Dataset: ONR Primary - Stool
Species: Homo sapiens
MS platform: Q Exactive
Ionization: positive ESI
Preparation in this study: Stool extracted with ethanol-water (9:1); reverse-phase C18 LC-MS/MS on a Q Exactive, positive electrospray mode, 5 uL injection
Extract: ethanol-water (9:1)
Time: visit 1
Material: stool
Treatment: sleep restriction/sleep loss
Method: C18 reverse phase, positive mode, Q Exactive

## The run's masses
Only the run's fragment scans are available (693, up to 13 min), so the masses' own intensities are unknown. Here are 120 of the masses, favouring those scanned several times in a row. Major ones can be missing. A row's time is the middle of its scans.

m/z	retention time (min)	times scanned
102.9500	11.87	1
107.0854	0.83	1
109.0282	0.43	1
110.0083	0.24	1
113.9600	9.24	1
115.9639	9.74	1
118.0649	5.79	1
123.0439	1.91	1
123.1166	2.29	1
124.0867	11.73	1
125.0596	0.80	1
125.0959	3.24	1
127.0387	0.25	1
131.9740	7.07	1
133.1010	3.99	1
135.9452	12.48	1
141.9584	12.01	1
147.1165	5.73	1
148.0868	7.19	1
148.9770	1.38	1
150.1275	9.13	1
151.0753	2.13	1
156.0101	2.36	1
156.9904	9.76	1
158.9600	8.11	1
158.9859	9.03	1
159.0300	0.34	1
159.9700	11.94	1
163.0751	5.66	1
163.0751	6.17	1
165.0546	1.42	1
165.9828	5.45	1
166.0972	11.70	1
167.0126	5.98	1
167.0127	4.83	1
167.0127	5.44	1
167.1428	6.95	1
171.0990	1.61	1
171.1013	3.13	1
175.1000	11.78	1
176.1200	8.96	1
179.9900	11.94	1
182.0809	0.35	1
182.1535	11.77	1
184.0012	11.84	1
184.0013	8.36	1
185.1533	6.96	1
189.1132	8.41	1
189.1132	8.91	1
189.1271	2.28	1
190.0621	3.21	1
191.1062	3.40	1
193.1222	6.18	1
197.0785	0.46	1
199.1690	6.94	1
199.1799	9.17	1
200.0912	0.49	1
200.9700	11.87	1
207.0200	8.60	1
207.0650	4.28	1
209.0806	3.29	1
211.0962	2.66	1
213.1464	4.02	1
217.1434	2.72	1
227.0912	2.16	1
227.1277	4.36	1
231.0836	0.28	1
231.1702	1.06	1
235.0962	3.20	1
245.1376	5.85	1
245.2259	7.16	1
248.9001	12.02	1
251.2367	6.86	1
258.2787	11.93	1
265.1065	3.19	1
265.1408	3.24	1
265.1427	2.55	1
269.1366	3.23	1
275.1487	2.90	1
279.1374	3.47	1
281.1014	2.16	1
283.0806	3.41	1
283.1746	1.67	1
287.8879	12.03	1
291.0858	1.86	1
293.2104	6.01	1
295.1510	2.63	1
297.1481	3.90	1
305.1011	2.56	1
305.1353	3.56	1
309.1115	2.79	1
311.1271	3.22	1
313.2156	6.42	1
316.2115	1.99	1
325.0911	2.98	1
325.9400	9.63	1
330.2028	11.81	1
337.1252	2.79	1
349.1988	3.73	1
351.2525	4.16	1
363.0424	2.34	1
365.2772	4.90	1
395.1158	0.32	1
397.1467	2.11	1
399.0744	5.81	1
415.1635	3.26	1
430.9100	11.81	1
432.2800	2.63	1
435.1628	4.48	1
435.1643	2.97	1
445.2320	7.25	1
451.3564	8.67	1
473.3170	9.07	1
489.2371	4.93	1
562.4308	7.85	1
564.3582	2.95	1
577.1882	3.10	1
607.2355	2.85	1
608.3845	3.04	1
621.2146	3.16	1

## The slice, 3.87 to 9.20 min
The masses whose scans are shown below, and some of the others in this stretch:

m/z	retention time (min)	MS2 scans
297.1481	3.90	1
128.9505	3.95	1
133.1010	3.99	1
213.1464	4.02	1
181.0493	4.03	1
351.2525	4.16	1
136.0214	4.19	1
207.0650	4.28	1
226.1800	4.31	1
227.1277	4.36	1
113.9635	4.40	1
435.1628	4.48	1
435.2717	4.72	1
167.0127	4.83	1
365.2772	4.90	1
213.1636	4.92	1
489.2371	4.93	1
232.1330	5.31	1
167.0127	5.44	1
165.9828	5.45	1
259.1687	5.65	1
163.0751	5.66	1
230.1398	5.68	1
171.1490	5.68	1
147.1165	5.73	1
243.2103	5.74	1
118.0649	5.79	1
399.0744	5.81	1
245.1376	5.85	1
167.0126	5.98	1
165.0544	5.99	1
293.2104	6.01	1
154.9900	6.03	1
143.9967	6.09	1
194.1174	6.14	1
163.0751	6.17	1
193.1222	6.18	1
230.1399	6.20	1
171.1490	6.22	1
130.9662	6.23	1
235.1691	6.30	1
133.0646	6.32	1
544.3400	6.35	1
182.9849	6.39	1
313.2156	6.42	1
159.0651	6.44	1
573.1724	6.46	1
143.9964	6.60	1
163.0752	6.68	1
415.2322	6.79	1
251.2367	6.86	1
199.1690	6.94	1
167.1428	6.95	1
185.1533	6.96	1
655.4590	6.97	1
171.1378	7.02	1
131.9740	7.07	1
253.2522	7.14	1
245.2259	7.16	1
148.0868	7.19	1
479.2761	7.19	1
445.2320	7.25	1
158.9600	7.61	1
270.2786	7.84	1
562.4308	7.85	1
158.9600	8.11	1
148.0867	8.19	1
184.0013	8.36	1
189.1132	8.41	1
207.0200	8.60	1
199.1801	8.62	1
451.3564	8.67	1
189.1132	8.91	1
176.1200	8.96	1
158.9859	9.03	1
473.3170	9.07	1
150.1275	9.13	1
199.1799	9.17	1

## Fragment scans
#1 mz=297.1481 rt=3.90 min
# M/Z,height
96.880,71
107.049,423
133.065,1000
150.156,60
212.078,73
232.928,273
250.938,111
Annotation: Tentative composition C19H21O3+.
Peak formulas, by exact mass:
133.065: C9H9O+
107.049: C7H7O+

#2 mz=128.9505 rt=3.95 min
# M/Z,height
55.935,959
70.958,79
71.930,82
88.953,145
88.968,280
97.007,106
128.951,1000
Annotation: Reads as inorganic or metal-containing ion.

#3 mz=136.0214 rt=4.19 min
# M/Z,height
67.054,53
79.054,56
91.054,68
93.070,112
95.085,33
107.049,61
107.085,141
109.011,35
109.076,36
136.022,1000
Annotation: Tentative composition C7H6NS+. The call may need more than this one scan.

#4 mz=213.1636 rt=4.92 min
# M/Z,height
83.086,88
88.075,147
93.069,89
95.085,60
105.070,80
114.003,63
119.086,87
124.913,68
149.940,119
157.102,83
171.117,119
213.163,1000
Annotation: Tentative composition C16H21+.
Peak formulas, by exact mass:
213.163: C16H21+ (precursor)
171.117: C13H15+ loss of C3H6
157.102: C12H13+ loss of C4H8
119.086: C9H11+ loss of C7H10
105.070: C8H9+
95.085: C7H11+
93.069: C7H9+
83.086: C6H11+

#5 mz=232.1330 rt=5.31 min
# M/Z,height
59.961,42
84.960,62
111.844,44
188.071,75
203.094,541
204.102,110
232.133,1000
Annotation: [M+H]+ of C14H17NO2, probably 7-Diethylamino-4-methylcoumarin, CCN(CC)c1ccc2c(C)cc(=O)oc2c1. Class: Coumarins and derivatives.
Candidates for C14H17NO2 [M+H]+, with the chance of each:
7-Diethylamino-4-methylcoumarin, CCN(CC)c1ccc2c(C)cc(=O)oc2c1: 0.84
something else: 0.16
Peak formulas, by exact mass:
232.133: C14H18NO2+ (precursor)
204.102: C12H14NO2+ loss of C2H4
203.094: C12H13NO2+•
188.071: C11H10NO2+ loss of C3H8

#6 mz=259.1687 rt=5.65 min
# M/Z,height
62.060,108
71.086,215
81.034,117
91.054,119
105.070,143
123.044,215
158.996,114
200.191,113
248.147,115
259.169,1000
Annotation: Likely formula C17H22O2 ([M+H]+, ion C17H23O2+).
Candidates for C17H22O2 [M+H]+, with the chance of each:
geranyl benzoate, CC(C)=CCCC(C)=CCOC(=O)c1ccccc1: 0.31
4-[(2E)-3,7-dimethylocta-2,6-dienoxy]benzaldehyde, CC(C)=CCCC(C)=CCOc1ccc(C=O)cc1: 0.04
2-[(2E)-3,7-dimethylocta-2,6-dienoxy]benzaldehyde, CC(C)=CCCC(C)=CCOc1ccccc1C=O: 0.03
something else: 0.62
Peak formulas, by exact mass:
259.169: C17H23O2+ (precursor)
123.044: C7H7O2+
105.070: C8H9+
91.054: C7H7+
81.034: C5H5O+
71.086: C5H11+

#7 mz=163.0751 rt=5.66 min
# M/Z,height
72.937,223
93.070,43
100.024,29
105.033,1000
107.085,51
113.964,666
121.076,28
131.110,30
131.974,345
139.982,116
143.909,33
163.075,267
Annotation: The ion is C10H11O2+.

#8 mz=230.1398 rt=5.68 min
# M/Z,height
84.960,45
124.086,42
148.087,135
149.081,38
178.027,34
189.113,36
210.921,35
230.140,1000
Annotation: Tentative composition C12H16N5+.
Candidates for C12H15N5 [M+H]+, with the chance of each:
Cc1cc(Nc2cc(C)nc(C)n2)nc(C)n1: 0.23
Cc1cc(C)nc(Nc2nc(C)cc(C)n2)n1: 0.13
Cc1cc(Nc2nc(C)cc(C)n2)nc(C)n1 (in silico): 0.04
something else: 0.60
Peak formulas, by exact mass:
230.140: C12H16N5+ (precursor)
189.113: C10H13N4+ loss of C2H3N
148.087: C8H10N3+ loss of C4H6N2
124.086: C6H10N3+

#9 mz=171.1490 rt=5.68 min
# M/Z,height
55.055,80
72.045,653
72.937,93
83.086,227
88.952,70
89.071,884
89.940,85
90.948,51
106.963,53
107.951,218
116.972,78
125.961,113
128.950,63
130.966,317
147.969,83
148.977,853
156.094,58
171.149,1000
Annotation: [M+H]+ of C9H18N2O; best candidate, uncertain: 3-Cyclohexyl-1,1-dimethylurea, CN(C)C(=O)NC1CCCCC1.
Candidates for C9H18N2O [M+H]+, with the chance of each:
3-Cyclohexyl-1,1-dimethylurea, CN(C)C(=O)NC1CCCCC1: 0.59
something else: 0.41
Peak formulas, by exact mass:
171.149: C9H19N2O+ (precursor)
89.071: C3H9N2O+ loss of C6H10
83.086: C6H11+ loss of C3H8N2O
72.045: C3H6NO+ loss of C6H13N
55.055: C4H7+

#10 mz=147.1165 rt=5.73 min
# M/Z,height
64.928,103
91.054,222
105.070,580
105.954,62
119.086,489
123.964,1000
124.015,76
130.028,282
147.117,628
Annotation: Tentative composition C11H15+.

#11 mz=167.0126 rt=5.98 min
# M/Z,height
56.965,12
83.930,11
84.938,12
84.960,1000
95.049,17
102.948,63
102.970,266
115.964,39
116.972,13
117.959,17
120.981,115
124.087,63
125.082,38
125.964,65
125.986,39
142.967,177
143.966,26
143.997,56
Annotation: Reads as inorganic or metal-containing ion.

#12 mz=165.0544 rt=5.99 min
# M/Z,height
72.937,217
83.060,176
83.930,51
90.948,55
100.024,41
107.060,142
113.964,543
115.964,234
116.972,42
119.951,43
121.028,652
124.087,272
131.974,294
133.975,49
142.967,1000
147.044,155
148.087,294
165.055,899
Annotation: Tentative composition C9H9O3+. Some main peaks are unassigned, so the spectrum may be mixed.

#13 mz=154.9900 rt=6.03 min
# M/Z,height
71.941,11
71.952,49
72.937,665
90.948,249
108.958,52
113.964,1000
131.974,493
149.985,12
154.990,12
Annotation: Reads as inorganic or metal-containing ion.

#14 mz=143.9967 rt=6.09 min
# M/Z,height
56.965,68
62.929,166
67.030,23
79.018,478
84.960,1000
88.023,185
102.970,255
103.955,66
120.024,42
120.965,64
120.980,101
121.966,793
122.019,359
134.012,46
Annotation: Reads as inorganic or metal-containing ion.

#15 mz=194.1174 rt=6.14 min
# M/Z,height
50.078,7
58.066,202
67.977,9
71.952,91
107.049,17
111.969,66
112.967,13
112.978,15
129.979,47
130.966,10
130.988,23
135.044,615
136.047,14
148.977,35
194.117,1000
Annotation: Likely formula C11H16NO2 ([M]+, ion C11H16NO2+).
Candidates for C11H16NO2 [M]+, with the chance of each:
(4-carboxyphenyl)methyl-trimethylazanium, C[N+](C)(C)Cc1ccc(C(=O)O)cc1: 0.48
(3-carboxyphenyl)methyl-trimethylazanium, C[N+](C)(C)Cc1cccc(C(=O)O)c1: 0.03
something else: 0.49
Peak formulas, by exact mass:
194.117: C11H16NO2+ (precursor)
135.044: C8H7O2+ loss of C3H9N
58.066: C3H8N+

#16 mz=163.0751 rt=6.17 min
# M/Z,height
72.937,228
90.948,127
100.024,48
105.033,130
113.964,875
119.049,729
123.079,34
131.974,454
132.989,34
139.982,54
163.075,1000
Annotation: The ion is C10H11O2+. This scan alone may not settle the call.

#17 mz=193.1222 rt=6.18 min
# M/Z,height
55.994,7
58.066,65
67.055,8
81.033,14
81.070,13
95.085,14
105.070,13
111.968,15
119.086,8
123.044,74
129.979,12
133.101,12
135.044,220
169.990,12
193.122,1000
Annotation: Likely formula C12H16O2 ([M+H]+, ion C12H17O2+).
Peak formulas, by exact mass:
193.122: C12H17O2+ (precursor)
135.044: C8H7O2+ loss of C4H10
133.101: C10H13+ loss of C2H4O2
123.044: C7H7O2+ loss of C5H10
105.070: C8H9+ loss of C4H8O2
95.085: C7H11+ loss of C5H6O2
81.070: C6H9+
81.033: C5H5O+

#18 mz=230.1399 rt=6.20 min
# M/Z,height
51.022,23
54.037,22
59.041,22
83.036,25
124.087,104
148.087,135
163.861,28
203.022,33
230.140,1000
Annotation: The ion is C12H16N5+. This scan alone may not settle the call.
Peak formulas, by exact mass:
230.140: C12H16N5+ (precursor)
148.087: C8H10N3+ loss of C4H6N2
124.087: C6H10N3+
51.022: C4H3+

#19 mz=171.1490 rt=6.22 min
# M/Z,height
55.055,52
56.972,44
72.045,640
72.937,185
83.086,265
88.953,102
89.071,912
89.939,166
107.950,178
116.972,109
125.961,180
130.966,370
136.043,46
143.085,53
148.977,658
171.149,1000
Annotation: [M+H]+ of C9H18N2O; best candidate, uncertain: 3-Cyclohexyl-1,1-dimethylurea, CN(C)C(=O)NC1CCCCC1.

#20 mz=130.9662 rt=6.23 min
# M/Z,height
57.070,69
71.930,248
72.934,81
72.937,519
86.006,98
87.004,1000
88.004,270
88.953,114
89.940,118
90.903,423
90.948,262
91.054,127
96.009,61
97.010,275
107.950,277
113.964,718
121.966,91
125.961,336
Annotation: Reads as inorganic or metal-containing ion.

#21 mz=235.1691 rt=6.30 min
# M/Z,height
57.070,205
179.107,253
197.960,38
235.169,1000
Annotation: Tentatively 3,5-Ditert-butyl-4-hydroxybenzaldehyde, CC(C)(C)c1cc(C=O)cc(C(C)(C)C)c1O or a related isomer (C15H22O2, [M+H]+).
Candidates for C15H22O2 [M+H]+, with the chance of each:
3,5-Ditert-butyl-4-hydroxybenzaldehyde, CC(C)(C)c1cc(C=O)cc(C(C)(C)C)c1O: 0.48
3,5-Di-tert-butylsalicylaldehyde, CC(C)(C)c1cc(C=O)c(O)c(C(C)(C)C)c1: 0.17
1-(4-butoxyphenyl)pentan-1-one, CCCCOc1ccc(C(=O)CCCC)cc1: 0.12
something else: 0.23
Peak formulas, by exact mass:
235.169: C15H23O2+ (precursor)
179.107: C11H15O2+ loss of C4H8
57.070: C4H9+

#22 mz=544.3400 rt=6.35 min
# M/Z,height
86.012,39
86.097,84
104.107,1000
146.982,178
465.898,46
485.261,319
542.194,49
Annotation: Small ions: 104.107 C5H14NO+, 86.097 C5H12N+. Often a marker: 104.107 (choline); isomers are possible.

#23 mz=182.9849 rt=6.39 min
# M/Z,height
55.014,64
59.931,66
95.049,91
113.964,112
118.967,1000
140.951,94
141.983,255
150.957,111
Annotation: Reads as inorganic or metal-containing ion.

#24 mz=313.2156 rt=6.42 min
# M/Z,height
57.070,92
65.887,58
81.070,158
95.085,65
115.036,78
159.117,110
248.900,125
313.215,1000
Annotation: Tentative composition C21H29O2+.
Candidates for C21H28O2 [M+H]+, with the chance of each:
Avarone, CC1=CCCC2C1(C)CCC(C)C2(C)CC1=CC(=O)C=CC1=O: 0.17
CC(C)=CCCC(C)=CCC1C(C)=CCC2C=CC(=O)C(=O)C21: 0.07
something else: 0.76
Peak formulas, by exact mass:
313.215: C21H29O2+ (precursor)
159.117: C12H15+
95.085: C7H11+
81.070: C6H9+
57.070: C4H9+

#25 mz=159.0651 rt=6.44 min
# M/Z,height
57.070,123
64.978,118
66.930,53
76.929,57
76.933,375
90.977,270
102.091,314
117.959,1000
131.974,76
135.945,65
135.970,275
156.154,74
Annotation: Reads as inorganic or metal-containing ion.

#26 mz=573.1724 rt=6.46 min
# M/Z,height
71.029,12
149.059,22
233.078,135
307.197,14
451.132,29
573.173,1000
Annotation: Likely formula C30H30O10 ([M+Na]+, ion C30H30NaO10+). Class: Benzene and substituted derivatives. This scan alone may not settle the call.
Candidates for C30H30O10 [M+Na]+, with the chance of each:
O=C(OCCOCCOC(=O)c1ccccc1C(=O)OCCOCCOC(=O)c1ccccc1)c1ccccc1 (in silico): 0.17
something else: 0.83
Peak formulas, by exact mass:
573.173: C30H30NaO10+ (precursor)
233.078: C11H14NaO4+
149.059: C9H9O2+

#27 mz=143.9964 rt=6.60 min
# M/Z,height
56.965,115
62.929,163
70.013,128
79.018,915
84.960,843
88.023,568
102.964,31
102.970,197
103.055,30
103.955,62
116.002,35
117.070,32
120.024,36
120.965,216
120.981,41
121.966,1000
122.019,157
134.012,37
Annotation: Reads as inorganic or metal-containing ion. This scan alone may not settle the call.

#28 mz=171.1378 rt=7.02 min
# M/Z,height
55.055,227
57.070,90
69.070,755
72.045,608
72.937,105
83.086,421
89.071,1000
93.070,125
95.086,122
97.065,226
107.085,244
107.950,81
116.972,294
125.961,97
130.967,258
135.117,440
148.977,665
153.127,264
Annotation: Likely formula C10H18O2 ([M+H]+, ion C10H19O2+).

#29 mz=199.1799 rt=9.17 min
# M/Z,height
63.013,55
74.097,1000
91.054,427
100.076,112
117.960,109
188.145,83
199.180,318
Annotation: Likely formula C11H22N2O ([M+H]+, ion C11H23N2O+).
Candidates for C11H22N2O [M+H]+, with the chance of each:
3-cyclohexyl-1,1-diethylurea, CCN(CC)C(=O)NC1CCCCC1: 0.20
something else: 0.80
Peak formulas, by exact mass:
199.180: C11H23N2O+ (precursor)
100.076: C5H10NO+ loss of C6H13N
91.054: C7H7+
74.097: C4H12N+

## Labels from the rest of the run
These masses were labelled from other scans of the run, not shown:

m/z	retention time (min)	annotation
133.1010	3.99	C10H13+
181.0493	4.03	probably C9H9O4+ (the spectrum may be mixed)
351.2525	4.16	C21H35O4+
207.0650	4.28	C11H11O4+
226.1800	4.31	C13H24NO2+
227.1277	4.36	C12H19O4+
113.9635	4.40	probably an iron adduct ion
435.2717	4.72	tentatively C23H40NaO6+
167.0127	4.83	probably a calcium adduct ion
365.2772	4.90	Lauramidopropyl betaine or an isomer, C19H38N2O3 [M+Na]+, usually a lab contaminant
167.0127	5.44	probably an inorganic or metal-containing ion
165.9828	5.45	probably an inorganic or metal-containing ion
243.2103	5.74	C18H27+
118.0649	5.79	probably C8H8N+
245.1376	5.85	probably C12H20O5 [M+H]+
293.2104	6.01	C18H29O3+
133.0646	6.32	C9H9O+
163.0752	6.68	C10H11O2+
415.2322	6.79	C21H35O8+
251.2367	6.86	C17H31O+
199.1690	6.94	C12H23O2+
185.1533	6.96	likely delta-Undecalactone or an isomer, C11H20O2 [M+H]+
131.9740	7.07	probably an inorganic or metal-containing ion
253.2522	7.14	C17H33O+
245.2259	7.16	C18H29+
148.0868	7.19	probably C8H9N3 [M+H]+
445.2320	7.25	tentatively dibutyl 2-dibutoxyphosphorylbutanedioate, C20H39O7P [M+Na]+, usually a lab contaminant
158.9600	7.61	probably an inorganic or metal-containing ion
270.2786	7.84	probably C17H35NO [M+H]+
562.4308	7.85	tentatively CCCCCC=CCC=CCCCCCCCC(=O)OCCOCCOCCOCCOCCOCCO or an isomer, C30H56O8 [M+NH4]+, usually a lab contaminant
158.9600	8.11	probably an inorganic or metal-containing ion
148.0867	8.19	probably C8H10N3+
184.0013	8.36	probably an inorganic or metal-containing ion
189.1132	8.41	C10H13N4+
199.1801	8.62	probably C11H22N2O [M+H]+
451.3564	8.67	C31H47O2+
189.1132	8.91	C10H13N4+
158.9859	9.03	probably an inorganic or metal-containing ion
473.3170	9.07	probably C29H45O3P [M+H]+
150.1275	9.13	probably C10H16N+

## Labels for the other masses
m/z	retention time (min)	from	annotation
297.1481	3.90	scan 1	tentatively C19H21O3+
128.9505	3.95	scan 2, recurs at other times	probably an inorganic or metal-containing ion (perhaps background, or a peak's tail)
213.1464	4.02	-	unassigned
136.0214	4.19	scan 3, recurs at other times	tentatively C7H6NS+ (perhaps background, or a peak's tail)
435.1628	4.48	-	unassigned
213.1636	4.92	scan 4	tentatively C16H21+
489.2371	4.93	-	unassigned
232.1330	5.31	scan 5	likely 7-Diethylamino-4-methylcoumarin, C14H17NO2 [M+H]+, usually a lab contaminant
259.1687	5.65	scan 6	probably C17H22O2 [M+H]+
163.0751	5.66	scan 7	probably C10H11O2+
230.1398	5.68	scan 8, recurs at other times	tentatively C12H16N5+ (perhaps background, or a peak's tail)
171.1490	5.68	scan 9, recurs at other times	tentatively 3-Cyclohexyl-1,1-dimethylurea, C9H18N2O [M+H]+ (perhaps background, or a peak's tail)
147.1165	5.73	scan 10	tentatively C11H15+
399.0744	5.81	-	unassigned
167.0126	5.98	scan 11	probably an inorganic or metal-containing ion
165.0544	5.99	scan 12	tentatively C9H9O3+ (the spectrum may be mixed)
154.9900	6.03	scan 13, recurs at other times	probably an inorganic or metal-containing ion (perhaps background, or a peak's tail)
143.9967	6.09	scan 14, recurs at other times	probably an inorganic or metal-containing ion (perhaps background, or a peak's tail)
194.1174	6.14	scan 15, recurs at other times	probably C11H16NO2 [M]+ (perhaps background, or a peak's tail)
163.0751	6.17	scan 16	probably C10H11O2+
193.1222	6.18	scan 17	probably C12H16O2 [M+H]+
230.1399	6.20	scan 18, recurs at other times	probably C12H16N5+ (perhaps background, or a peak's tail)
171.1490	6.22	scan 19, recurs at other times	tentatively 3-Cyclohexyl-1,1-dimethylurea, C9H18N2O [M+H]+ (perhaps background, or a peak's tail)
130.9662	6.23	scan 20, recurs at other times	probably an inorganic or metal-containing ion (perhaps background, or a peak's tail)
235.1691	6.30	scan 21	tentatively 3,5-Ditert-butyl-4-hydroxybenzaldehyde or an isomer, C15H22O2 [M+H]+, usually a lab contaminant
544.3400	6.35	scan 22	unassigned
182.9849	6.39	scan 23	probably an inorganic or metal-containing ion
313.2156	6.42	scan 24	tentatively C21H29O2+
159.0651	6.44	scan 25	probably an inorganic or metal-containing ion
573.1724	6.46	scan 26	probably C30H30O10 [M+Na]+
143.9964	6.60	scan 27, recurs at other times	probably an inorganic or metal-containing ion (perhaps background, or a peak's tail)
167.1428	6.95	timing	probably [M+H-H2O]+ of the molecule that gives 185.1533 (likely delta-Undecalactone or an isomer)
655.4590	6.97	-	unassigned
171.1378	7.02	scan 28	probably C10H18O2 [M+H]+
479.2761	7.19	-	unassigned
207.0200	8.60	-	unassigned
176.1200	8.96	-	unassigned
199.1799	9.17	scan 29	probably C11H22N2O [M+H]+

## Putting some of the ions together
- At 6.96 min, 2 masses probably come from one molecule, likely delta-Undecalactone or an isomer (C11H20O2): 185.1533 [M+H]+ and 167.1428 [M+H-H2O]+.